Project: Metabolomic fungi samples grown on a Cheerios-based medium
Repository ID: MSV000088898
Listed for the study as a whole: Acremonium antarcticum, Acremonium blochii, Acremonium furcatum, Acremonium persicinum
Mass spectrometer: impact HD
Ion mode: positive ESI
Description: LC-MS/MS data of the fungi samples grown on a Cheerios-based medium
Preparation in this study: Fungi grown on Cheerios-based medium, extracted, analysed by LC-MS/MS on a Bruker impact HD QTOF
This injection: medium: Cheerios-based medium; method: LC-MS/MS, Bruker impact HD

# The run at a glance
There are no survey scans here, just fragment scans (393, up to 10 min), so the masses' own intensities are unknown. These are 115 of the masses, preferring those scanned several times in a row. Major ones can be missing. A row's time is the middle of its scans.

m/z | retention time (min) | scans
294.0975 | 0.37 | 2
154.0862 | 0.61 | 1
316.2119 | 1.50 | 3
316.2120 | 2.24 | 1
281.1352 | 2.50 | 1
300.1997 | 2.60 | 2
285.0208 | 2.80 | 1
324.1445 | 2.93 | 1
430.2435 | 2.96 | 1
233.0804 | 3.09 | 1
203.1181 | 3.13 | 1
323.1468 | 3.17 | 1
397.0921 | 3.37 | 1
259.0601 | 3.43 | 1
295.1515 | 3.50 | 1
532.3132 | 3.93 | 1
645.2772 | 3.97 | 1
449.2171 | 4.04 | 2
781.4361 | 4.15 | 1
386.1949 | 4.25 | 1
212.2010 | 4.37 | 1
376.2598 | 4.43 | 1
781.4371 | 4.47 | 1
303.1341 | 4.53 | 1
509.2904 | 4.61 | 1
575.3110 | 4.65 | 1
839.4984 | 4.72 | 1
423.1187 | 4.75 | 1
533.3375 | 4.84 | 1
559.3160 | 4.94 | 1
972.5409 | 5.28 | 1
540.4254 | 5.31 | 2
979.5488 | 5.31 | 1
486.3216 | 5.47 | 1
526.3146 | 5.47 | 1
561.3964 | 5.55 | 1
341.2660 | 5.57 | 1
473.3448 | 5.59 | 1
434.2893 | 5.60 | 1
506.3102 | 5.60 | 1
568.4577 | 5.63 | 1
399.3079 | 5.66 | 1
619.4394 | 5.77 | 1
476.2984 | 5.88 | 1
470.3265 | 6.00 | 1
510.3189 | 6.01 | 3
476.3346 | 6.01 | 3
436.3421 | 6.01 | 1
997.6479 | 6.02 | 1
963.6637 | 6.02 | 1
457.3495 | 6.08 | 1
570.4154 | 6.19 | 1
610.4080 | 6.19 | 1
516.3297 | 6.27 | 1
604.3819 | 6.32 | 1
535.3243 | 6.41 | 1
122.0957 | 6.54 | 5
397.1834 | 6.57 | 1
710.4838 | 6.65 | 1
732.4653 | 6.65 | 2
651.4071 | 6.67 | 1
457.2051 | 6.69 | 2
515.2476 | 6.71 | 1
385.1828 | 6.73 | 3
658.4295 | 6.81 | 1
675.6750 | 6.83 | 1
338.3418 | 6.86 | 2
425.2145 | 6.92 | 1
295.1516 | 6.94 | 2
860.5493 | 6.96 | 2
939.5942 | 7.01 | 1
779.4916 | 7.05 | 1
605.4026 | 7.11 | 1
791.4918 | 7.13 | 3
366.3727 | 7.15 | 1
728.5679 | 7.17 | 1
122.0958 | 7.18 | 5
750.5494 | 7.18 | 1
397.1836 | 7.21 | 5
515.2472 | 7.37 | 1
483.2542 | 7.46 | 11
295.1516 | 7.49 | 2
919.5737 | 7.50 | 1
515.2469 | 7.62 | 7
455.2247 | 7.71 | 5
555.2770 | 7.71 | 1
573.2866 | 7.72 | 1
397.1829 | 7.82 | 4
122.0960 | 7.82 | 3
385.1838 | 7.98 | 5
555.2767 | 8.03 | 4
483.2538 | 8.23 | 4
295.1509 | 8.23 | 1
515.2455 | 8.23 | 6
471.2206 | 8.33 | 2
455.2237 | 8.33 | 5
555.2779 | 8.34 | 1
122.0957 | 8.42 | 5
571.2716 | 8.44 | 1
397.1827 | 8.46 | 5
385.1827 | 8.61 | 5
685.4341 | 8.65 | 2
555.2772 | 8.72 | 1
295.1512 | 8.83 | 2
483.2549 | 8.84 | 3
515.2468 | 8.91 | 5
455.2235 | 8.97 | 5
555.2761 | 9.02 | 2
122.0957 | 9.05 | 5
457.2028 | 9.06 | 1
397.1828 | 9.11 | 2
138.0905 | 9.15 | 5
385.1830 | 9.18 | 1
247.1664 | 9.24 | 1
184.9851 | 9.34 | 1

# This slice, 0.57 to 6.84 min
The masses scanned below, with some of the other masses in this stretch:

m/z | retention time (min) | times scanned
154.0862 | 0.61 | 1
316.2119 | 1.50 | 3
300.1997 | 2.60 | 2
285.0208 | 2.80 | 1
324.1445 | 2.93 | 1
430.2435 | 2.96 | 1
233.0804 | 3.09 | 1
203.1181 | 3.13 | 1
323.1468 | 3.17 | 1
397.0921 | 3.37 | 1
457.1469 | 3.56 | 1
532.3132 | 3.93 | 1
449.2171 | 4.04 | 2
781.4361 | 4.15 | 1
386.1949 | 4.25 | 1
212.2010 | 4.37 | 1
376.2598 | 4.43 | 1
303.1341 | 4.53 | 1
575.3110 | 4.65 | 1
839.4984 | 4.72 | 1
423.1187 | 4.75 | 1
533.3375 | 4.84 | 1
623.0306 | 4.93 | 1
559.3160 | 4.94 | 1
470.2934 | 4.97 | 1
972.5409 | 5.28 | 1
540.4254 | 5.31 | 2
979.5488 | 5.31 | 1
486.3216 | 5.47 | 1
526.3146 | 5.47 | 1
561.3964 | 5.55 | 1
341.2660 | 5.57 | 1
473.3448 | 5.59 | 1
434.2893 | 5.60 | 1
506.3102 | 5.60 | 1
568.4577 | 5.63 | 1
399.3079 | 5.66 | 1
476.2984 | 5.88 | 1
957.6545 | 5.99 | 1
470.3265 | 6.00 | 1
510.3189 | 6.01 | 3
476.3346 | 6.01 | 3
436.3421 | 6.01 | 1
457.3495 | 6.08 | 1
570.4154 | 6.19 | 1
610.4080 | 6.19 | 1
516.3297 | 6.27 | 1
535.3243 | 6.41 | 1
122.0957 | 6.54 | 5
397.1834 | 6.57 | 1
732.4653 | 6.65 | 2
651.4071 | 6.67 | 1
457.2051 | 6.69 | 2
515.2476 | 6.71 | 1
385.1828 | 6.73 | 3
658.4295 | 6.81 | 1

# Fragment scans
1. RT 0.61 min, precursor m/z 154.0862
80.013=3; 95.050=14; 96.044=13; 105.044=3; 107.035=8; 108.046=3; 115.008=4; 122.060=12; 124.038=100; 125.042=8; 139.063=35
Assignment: C8H12NO2+; most likely C8H11NO2 as [M+H]+. No structure assigned. Likely class: Benzene and substituted derivatives.
Peak assignments: 95.050 C6H7O+ (loss of C2H5NO) | 96.044 C5H6NO+ (loss of C3H6O) | 122.060 C7H8NO+ (loss of CH4O) | 124.038 C6H6NO2+ (loss of C2H6)
Chance of each structure for C8H11NO2 [M+H]+: 2,5-dimethoxyaniline, COc1ccc(OC)c(N)c1, p=0.37 | 2,4-dimethoxyaniline, COc1ccc(N)c(OC)c1, p=0.19 | none of these, p=0.44

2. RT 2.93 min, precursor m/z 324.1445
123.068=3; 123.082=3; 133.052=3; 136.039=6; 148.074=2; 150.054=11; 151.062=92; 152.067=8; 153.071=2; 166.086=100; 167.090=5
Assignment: Formula candidates: C16H22NO6+, score 0.76. Assuming C16H22NO6+: peaks explained: 166.086 C9H12NO2+, 150.054 C8H8NO2+, 136.039 C7H6NO2+. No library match.

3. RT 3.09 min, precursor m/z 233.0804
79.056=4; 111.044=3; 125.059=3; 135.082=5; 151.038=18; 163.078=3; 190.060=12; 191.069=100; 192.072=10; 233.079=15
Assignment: C13H13O4+; most likely C13H12O4 as [M+H]+. No structure assigned. Likely class: Benzopyrans.
Peak assignments: 151.038 C8H7O3+ (loss of C5H6O) | 191.069 C11H11O3+ (loss of C2H2O) | 233.079 C13H13O4+ precursor
Chance of each structure for C13H12O4 [M+H]+: Aloesone, CC(=O)Cc1cc(=O)c2c(C)cc(O)cc2o1, p=0.22 | 2-acetonyl-5-hydroxy-7-methyl chromone, CC(=O)Cc1cc(=O)c2c(O)cc(C)cc2o1, p=0.06 | none of these, p=0.72

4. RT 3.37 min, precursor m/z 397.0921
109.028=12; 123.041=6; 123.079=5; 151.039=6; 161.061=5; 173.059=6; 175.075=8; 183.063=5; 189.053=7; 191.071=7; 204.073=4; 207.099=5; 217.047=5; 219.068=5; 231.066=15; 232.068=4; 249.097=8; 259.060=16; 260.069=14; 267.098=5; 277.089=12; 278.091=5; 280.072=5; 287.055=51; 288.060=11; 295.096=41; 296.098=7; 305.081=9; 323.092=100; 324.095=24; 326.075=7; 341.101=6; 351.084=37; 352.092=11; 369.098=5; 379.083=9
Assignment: C21H17O8+; most likely C21H16O8 as [M+H]+. No structure assigned.
Peak assignments: 109.028 C6H5O2+ | 151.039 C8H7O3+ | 173.059 C11H9O2+ | 175.075 C11H11O2+ | 189.053 C11H9O3+ | 191.071 C11H11O3+ | 231.066 C13H11O4+ | 259.060 C14H11O5+ | 287.055 C15H11O6+ | 295.096 C18H15O4+ | 305.081 C19H13O4+ (loss of C2H4O4) | 323.092 C19H15O5+ (loss of C2H2O3) | 341.101 C19H17O6+ (loss of C2O2) | 351.084 C20H15O6+ (loss of CH2O2) | 369.098 C20H17O7+ (loss of CO) | 379.083 C21H15O7+ (loss of H2O)
Chance of each structure for C21H16O8 [M+H]+: CC1=CC(=O)C2(O)C(=O)C3=C(O)C(=O)C4=C(Oc5cc(C)cc(O)c5O4)C3(C)C12, p=0.26 | CC1=CC(=O)C2(O)C(=O)C3=C(O)C(=O)C4=C(Oc5c(O)cc(C)cc5O4)C3(C)C12, p=0.17 | none of these, p=0.57

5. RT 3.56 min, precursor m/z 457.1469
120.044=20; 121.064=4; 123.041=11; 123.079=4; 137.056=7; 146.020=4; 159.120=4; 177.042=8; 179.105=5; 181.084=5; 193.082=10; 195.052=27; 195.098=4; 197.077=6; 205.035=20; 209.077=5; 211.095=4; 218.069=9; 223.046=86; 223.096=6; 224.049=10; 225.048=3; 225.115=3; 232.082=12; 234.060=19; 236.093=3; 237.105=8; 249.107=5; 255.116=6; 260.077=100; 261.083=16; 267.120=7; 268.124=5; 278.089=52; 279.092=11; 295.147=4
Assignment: C20H21N6O7+; most likely C20H20N6O7 as [M+H]+. No structure assigned.
Peak assignments: 120.044 C7H6NO+ | 146.020 C3H4N3O4+ | 179.105 C11H15O2+ | 223.046 C8H7N4O4+ | 278.089 C11H12N5O4+
Chance of each structure for C20H20N6O7 [M+H]+: Terrelumamide A, COC(=O)c1ccccc1NC(=O)C(NC(=O)c1cnc2c(n1)c(O)nc(=O)n2C)C(C)O, p=0.45 | Isoterrelumamide A, COC(=O)c1ccccc1NC(=O)C(NC(=O)c1cnc2nc(O)n(C)c(=O)c2n1)C(C)O, p=0.15 | none of these, p=0.40

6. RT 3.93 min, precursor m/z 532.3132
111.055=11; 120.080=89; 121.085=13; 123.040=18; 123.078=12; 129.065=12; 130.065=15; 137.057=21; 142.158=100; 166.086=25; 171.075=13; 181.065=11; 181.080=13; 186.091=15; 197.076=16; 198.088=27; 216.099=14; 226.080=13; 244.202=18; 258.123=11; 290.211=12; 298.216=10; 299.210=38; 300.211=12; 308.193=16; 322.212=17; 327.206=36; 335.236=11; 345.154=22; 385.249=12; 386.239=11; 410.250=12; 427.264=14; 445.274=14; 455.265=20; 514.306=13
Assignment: Small ions: 142.158 C9H20N+, 130.065 C9H8N+, 111.055 C5H7N2O+. No formula scored well. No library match.

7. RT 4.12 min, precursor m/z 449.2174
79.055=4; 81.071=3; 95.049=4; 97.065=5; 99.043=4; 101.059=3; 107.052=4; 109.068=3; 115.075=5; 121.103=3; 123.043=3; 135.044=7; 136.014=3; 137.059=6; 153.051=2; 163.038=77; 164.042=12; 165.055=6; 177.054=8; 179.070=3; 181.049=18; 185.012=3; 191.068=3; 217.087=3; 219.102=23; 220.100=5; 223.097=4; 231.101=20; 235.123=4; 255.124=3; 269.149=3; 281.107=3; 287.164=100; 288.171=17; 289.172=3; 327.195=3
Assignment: Ion formula C24H33O8+; adduct and structure open.
Peak assignments: 79.055 C6H7+ | 95.049 C6H7O+ | 97.065 C6H9O+ | 99.043 C5H7O2+ | 115.075 C6H11O2+ | 135.044 C8H7O2+ | 163.038 C9H7O3+ | 165.055 C9H9O3+ | 177.054 C10H9O3+ | 181.049 C9H9O4+ | 219.102 C13H15O3+ | 231.101 C14H15O3+ | 287.164 C18H23O3+

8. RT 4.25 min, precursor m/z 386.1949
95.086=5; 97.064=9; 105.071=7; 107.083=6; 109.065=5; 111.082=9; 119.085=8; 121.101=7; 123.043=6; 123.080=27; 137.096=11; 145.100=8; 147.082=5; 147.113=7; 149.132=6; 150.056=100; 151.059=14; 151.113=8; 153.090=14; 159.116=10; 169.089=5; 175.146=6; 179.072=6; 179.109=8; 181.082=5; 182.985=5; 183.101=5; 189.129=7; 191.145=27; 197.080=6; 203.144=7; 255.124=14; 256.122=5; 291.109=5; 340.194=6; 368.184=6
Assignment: Small ions: 159.116 C12H15+, 151.113 C10H15O+, 149.132 C11H17+, 121.101 C9H13+. No formula scored well. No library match.

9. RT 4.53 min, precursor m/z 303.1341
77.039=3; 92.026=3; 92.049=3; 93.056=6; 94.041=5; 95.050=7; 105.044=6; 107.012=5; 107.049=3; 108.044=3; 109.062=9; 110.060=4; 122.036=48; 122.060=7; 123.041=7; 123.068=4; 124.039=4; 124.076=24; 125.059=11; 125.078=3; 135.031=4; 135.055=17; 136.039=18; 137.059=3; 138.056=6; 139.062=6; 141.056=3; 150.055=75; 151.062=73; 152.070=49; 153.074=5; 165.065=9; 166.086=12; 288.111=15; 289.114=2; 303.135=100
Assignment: Ion formula C16H19N2O4+; adduct and structure open.
Peak assignments: 77.039 C6H5+ | 95.050 C6H7O+ | 105.044 C6H5N2+ | 107.049 C7H7O+ | 110.060 C6H8NO+ | 122.060 C7H8NO+ | 124.039 C6H6NO2+ | 124.076 C7H10NO+ | 125.059 C7H9O2+ | 135.055 C7H7N2O+ | 136.039 C7H6NO2+ | 138.056 C7H8NO2+ | 150.055 C8H8NO2+ | 152.070 C8H10NO2+ | 165.065 C8H9N2O2+ | 166.086 C9H12NO2+ | 303.135 C16H19N2O4+ precursor

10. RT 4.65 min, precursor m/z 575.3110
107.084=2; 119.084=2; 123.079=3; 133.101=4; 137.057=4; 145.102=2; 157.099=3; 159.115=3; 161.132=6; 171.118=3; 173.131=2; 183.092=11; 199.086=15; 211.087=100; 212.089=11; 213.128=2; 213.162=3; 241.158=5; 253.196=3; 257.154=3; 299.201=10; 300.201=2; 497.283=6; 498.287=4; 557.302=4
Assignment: C34H43N2O6+; most likely C34H42N2O6 as [M+H]+. No structure assigned. Likely class: Naphthofurans.
Peak assignments: 133.101 C10H13+ | 161.132 C12H17+ | 183.092 C12H11N2+ | 199.086 C12H11N2O+ | 211.087 C13H11N2O+ | 241.158 C17H21O+ | 299.201 C20H27O2+ | 497.283 C32H37N2O3+ (loss of C2H6O3)

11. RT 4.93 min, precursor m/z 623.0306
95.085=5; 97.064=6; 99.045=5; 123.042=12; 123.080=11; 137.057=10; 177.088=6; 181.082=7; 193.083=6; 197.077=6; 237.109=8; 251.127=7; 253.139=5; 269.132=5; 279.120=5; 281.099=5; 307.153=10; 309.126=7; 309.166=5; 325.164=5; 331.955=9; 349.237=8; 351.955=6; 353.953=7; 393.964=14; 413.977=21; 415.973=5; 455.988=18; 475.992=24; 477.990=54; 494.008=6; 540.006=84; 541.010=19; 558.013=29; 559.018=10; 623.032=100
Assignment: Small ions: 99.045 C5H7O2+, 95.085 C7H11+. No formula scored well. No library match.

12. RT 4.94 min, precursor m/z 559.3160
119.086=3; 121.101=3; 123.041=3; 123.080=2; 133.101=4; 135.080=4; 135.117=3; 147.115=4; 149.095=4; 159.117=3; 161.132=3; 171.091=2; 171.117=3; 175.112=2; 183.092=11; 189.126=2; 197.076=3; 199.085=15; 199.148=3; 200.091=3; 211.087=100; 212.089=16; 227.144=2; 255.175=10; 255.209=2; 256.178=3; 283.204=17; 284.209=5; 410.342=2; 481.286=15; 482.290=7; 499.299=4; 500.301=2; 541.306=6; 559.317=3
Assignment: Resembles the [M+H]+ spectrum of Teraspiridole D 130092 (CC(=O)OC1CC2C(C)(C)OC(=O)CCC2(C)C2CCC3(C)OC4(CC3C12C)c1ccccc1N1C(=O)C2(CC2)NC14, m/z 577.3272); the precursor differs by -H2O. Ion formula C34H43N2O5+. Suggests water lost: an anhydro form, or an in-source dehydration ion of the same compound. Treat the relationship as a lead only.
Peak assignments: 119.086 C9H11+ | 121.101 C9H13+ | 133.101 C10H13+ | 135.117 C10H15+ | 159.117 C12H15+ | 161.132 C12H17+ | 171.091 C11H11N2+ | 171.117 C13H15+ | 175.112 C12H15O+ | 183.092 C12H11N2+ | 199.085 C12H11N2O+ | 199.148 C15H19+ | 211.087 C13H11N2O+ | 255.175 C18H23O+ | 283.204 C20H27O+ | 481.286 C32H37N2O2+ (loss of C2H6O3) | 482.290 C29H40NO5+ (loss of C5H3N) | 541.306 C34H41N2O4+ (loss of H2O) | 559.317 C34H43N2O5+ precursor

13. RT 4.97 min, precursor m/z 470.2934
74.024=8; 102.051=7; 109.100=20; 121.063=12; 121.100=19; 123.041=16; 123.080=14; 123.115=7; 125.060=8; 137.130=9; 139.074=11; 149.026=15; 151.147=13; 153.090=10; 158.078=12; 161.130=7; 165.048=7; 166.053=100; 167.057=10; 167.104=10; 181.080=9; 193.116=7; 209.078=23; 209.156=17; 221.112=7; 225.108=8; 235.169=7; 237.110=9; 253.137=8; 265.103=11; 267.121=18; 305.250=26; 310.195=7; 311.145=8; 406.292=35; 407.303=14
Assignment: Small ions: 74.024 C2H4NO2+. No formula scored well. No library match.

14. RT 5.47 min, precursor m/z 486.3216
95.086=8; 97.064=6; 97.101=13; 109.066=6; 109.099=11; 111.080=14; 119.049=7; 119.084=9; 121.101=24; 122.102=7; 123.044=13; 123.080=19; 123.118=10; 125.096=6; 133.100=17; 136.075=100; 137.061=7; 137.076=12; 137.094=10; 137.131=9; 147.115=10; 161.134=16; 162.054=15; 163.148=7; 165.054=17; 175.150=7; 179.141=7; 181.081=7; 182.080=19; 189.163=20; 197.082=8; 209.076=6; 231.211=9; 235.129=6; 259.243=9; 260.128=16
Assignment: Best ion formula, uncertain: C29H44NO5+.
Peak assignments: 95.086 C7H11+ | 97.064 C6H9O+ | 97.101 C7H13+ | 111.080 C7H11O+ | 119.049 C8H7O+ | 119.084 C9H11+ | 121.101 C9H13+ | 123.080 C8H11O+ | 125.096 C8H13O+ | 133.100 C10H13+ | 136.075 C8H10NO+ | 162.054 C9H8NO2+ | 163.148 C12H19+ | 165.054 C9H9O3+ | 179.141 C12H19O+ | 182.080 C9H12NO3+ | 189.163 C14H21+ | 231.211 C17H27+ | 259.243 C19H31+ | 260.128 C15H18NO3+

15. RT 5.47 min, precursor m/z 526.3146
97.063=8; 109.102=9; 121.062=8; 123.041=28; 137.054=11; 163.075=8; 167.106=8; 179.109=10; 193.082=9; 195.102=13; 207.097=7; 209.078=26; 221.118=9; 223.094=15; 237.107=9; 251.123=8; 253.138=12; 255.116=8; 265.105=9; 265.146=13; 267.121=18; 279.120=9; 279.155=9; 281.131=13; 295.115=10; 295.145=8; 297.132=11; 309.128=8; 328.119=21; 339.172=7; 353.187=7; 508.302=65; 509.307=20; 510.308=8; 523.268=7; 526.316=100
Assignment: Neutral losses: H2O to 508.302. Small ions: 109.102 C8H13+. No formula scored well. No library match.

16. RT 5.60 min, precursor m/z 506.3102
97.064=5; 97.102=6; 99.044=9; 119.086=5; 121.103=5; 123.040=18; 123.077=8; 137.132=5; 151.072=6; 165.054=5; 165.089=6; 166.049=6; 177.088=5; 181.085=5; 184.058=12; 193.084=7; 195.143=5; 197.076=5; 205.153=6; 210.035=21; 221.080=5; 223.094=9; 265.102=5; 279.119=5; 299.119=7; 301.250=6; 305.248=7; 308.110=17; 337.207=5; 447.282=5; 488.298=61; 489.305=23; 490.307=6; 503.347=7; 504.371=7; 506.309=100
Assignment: Neutral losses: H2O to 488.298. Small ions: 137.132 C10H17+, 119.086 C9H11+, 97.102 C7H13+. No formula scored well. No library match.

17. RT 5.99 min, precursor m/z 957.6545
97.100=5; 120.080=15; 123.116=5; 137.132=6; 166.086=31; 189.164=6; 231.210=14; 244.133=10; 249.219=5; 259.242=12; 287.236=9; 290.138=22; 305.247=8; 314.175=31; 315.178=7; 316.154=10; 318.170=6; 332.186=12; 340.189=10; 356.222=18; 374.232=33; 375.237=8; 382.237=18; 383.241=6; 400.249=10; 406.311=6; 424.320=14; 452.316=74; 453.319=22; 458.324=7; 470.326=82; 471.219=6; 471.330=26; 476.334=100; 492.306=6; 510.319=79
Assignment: Small ions: 137.132 C10H17+, 120.080 C8H10N+, 97.100 C7H13+. No formula scored well. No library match.

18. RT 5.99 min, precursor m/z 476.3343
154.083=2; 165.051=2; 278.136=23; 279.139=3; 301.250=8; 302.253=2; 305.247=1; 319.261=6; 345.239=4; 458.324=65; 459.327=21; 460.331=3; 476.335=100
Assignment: C26H47NNaO5+; most likely C26H47NO5 as [M+Na]+. No structure assigned.
Peak assignments: 278.136 C13H21NNaO4+ | 345.239 C20H34NaO3+ | 458.324 C26H45NNaO4+ (loss of H2O) | 476.335 C26H47NNaO5+ precursor

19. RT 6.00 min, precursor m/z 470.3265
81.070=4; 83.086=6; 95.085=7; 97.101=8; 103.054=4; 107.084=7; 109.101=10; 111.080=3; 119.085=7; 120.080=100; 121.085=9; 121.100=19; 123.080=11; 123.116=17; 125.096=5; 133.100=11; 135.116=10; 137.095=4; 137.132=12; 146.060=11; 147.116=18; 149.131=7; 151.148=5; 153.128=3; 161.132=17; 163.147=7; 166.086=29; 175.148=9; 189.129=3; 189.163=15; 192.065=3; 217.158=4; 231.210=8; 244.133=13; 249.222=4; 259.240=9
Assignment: C29H44NO4+; most likely C29H43NO4 as [M+H]+. No structure assigned.
Peak assignments: 83.086 C6H11+ | 95.085 C7H11+ | 97.101 C7H13+ | 107.084 C8H11+ | 109.101 C8H13+ | 119.085 C9H11+ | 120.080 C8H10N+ | 121.100 C9H13+ | 123.080 C8H11O+ | 123.116 C9H15+ | 125.096 C8H13O+ | 133.100 C10H13+ | 135.116 C10H15+ | 137.095 C9H13O+ | 137.132 C10H17+ | 146.060 C9H8NO+ | 147.116 C11H15+ | 149.131 C11H17+ | 151.148 C11H19+ | 161.132 C12H17+ | 163.147 C12H19+ | 166.086 C9H12NO2+ | 175.148 C13H19+ | 189.163 C14H21+ | 231.210 C17H27+ | 244.133 C15H18NO2+ | 259.240 C19H31+
Chance of each structure for C29H43NO4 [M+H]+: CCC(C)C1OC(=O)C(Cc2ccccc2)NC(=O)C(C)CC(C)=CC(C)C(O)C(C)=CC1C, p=0.15 | none of these, p=0.85

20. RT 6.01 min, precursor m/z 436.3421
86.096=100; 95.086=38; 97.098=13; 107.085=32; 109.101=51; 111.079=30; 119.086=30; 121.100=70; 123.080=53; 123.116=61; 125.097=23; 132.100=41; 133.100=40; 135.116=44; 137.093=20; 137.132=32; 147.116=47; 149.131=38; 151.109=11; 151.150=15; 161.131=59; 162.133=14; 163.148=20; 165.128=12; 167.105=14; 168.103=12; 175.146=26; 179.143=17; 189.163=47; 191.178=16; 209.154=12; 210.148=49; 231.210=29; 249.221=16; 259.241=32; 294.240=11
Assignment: Ion formula C26H46NO4+; adduct and structure open.
Peak assignments: 86.096 C5H12N+ | 95.086 C7H11+ | 107.085 C8H11+ | 109.101 C8H13+ | 111.079 C7H11O+ | 119.086 C9H11+ | 121.100 C9H13+ | 123.080 C8H11O+ | 123.116 C9H15+ | 125.097 C8H13O+ | 133.100 C10H13+ | 135.116 C10H15+ | 137.132 C10H17+ | 147.116 C11H15+ | 149.131 C11H17+ | 161.131 C12H17+ | 163.148 C12H19+ | 165.128 C11H17O+ | 168.103 C9H14NO2+ | 179.143 C12H19O+ | 189.163 C14H21+ | 191.178 C14H23+ | 209.154 C13H21O2+ | 210.148 C12H20NO2+ | 231.210 C17H27+ | 249.221 C17H29O+ | 259.241 C19H31+ | 294.240 C18H32NO2+

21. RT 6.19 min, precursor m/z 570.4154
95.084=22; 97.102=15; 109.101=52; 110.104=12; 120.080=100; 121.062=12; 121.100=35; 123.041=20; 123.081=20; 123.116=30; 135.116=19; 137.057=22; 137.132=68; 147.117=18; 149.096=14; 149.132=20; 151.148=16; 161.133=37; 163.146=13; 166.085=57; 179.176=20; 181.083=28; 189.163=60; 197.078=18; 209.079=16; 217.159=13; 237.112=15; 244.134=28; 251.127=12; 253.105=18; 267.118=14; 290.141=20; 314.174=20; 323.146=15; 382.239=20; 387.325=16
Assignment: Best ion formula, uncertain: C35H56NO5+.
Peak assignments: 95.084 C7H11+ | 97.102 C7H13+ | 109.101 C8H13+ | 120.080 C8H10N+ | 121.100 C9H13+ | 123.081 C8H11O+ | 123.116 C9H15+ | 135.116 C10H15+ | 137.132 C10H17+ | 147.117 C11H15+ | 149.096 C10H13O+ | 149.132 C11H17+ | 151.148 C11H19+ | 161.133 C12H17+ | 166.085 C9H12NO2+ | 189.163 C14H21+ | 217.159 C15H21O+ | 244.134 C15H18NO2+ | 251.127 C14H19O4+ | 253.105 C13H17O5+ | 314.174 C19H24NO3+ | 382.239 C24H32NO3+ | 387.325 C26H43O2+

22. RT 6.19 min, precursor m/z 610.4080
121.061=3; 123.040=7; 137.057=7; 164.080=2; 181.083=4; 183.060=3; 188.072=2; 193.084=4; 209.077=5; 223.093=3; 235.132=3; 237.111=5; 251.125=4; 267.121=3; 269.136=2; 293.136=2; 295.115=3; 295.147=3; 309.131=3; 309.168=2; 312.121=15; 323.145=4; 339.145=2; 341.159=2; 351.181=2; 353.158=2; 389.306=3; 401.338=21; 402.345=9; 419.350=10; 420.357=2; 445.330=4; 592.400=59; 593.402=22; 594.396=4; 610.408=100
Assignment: Formula candidates: C35H57NNaO6+, score 0.28. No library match.

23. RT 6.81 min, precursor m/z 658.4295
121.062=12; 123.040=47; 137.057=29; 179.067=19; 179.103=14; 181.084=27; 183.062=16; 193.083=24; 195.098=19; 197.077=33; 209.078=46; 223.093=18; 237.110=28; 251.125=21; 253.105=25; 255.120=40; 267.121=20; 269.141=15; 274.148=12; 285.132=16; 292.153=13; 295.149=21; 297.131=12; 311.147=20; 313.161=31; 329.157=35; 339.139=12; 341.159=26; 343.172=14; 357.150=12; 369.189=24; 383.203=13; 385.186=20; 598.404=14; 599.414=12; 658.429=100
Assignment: Neutral losses: C2H4O2 to 598.404. Formula candidates: C36H61NNaO8+, score 0.13. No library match.

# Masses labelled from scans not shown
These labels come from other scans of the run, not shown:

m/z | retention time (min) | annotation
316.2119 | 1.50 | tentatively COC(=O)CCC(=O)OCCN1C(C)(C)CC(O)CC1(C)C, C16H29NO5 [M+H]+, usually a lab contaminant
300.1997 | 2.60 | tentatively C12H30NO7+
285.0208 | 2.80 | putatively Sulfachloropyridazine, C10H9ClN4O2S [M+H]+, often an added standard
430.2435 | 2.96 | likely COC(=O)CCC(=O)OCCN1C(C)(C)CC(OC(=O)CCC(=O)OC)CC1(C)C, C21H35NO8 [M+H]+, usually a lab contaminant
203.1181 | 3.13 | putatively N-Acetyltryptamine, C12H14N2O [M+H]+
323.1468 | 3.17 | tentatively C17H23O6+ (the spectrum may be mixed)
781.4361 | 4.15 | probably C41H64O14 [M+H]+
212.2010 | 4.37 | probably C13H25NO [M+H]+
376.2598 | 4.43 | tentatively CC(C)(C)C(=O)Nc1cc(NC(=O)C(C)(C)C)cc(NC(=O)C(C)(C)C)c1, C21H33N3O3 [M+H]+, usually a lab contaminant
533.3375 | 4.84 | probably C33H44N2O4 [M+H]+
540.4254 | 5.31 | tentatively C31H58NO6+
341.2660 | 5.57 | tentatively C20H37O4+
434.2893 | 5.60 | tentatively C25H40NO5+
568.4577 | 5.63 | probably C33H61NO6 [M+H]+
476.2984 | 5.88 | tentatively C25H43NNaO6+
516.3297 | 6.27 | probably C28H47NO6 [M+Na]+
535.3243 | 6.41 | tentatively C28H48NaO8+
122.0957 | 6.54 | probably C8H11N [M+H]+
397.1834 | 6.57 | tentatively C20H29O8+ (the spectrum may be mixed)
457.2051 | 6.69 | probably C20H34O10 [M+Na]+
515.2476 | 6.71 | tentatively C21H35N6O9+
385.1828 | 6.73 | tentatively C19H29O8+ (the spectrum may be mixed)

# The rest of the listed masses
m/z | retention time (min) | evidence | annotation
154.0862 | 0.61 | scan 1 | probably C8H11NO2 [M+H]+
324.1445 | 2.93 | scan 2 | not assigned
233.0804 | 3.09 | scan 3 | probably C13H12O4 [M+H]+
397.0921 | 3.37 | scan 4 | probably C21H16O8 [M+H]+
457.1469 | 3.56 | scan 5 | probably C20H20N6O7 [M+H]+
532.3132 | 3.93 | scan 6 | not assigned
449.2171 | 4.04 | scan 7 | C24H33O8+
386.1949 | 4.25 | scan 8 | not assigned
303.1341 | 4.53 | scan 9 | C16H19N2O4+
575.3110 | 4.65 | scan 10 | probably C34H42N2O6 [M+H]+
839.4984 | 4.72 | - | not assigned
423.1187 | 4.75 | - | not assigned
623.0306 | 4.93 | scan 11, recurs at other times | not assigned (perhaps background, or a peak's tail)
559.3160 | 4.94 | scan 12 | C34H43N2O5+
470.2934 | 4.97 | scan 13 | not assigned
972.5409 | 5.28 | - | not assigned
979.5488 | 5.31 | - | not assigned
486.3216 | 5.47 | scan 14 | tentatively C29H44NO5+
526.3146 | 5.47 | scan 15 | not assigned
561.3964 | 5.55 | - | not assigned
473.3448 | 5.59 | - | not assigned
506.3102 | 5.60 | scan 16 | not assigned
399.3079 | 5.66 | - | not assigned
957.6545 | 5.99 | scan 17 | not assigned
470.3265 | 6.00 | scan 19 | probably C29H43NO4 [M+H]+
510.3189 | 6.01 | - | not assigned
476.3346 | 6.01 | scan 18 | probably C26H47NO5 [M+Na]+
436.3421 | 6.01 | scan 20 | C26H46NO4+
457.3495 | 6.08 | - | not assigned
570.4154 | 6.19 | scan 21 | tentatively C35H56NO5+
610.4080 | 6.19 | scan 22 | not assigned
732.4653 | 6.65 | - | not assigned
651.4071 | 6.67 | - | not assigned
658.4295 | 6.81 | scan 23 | not assigned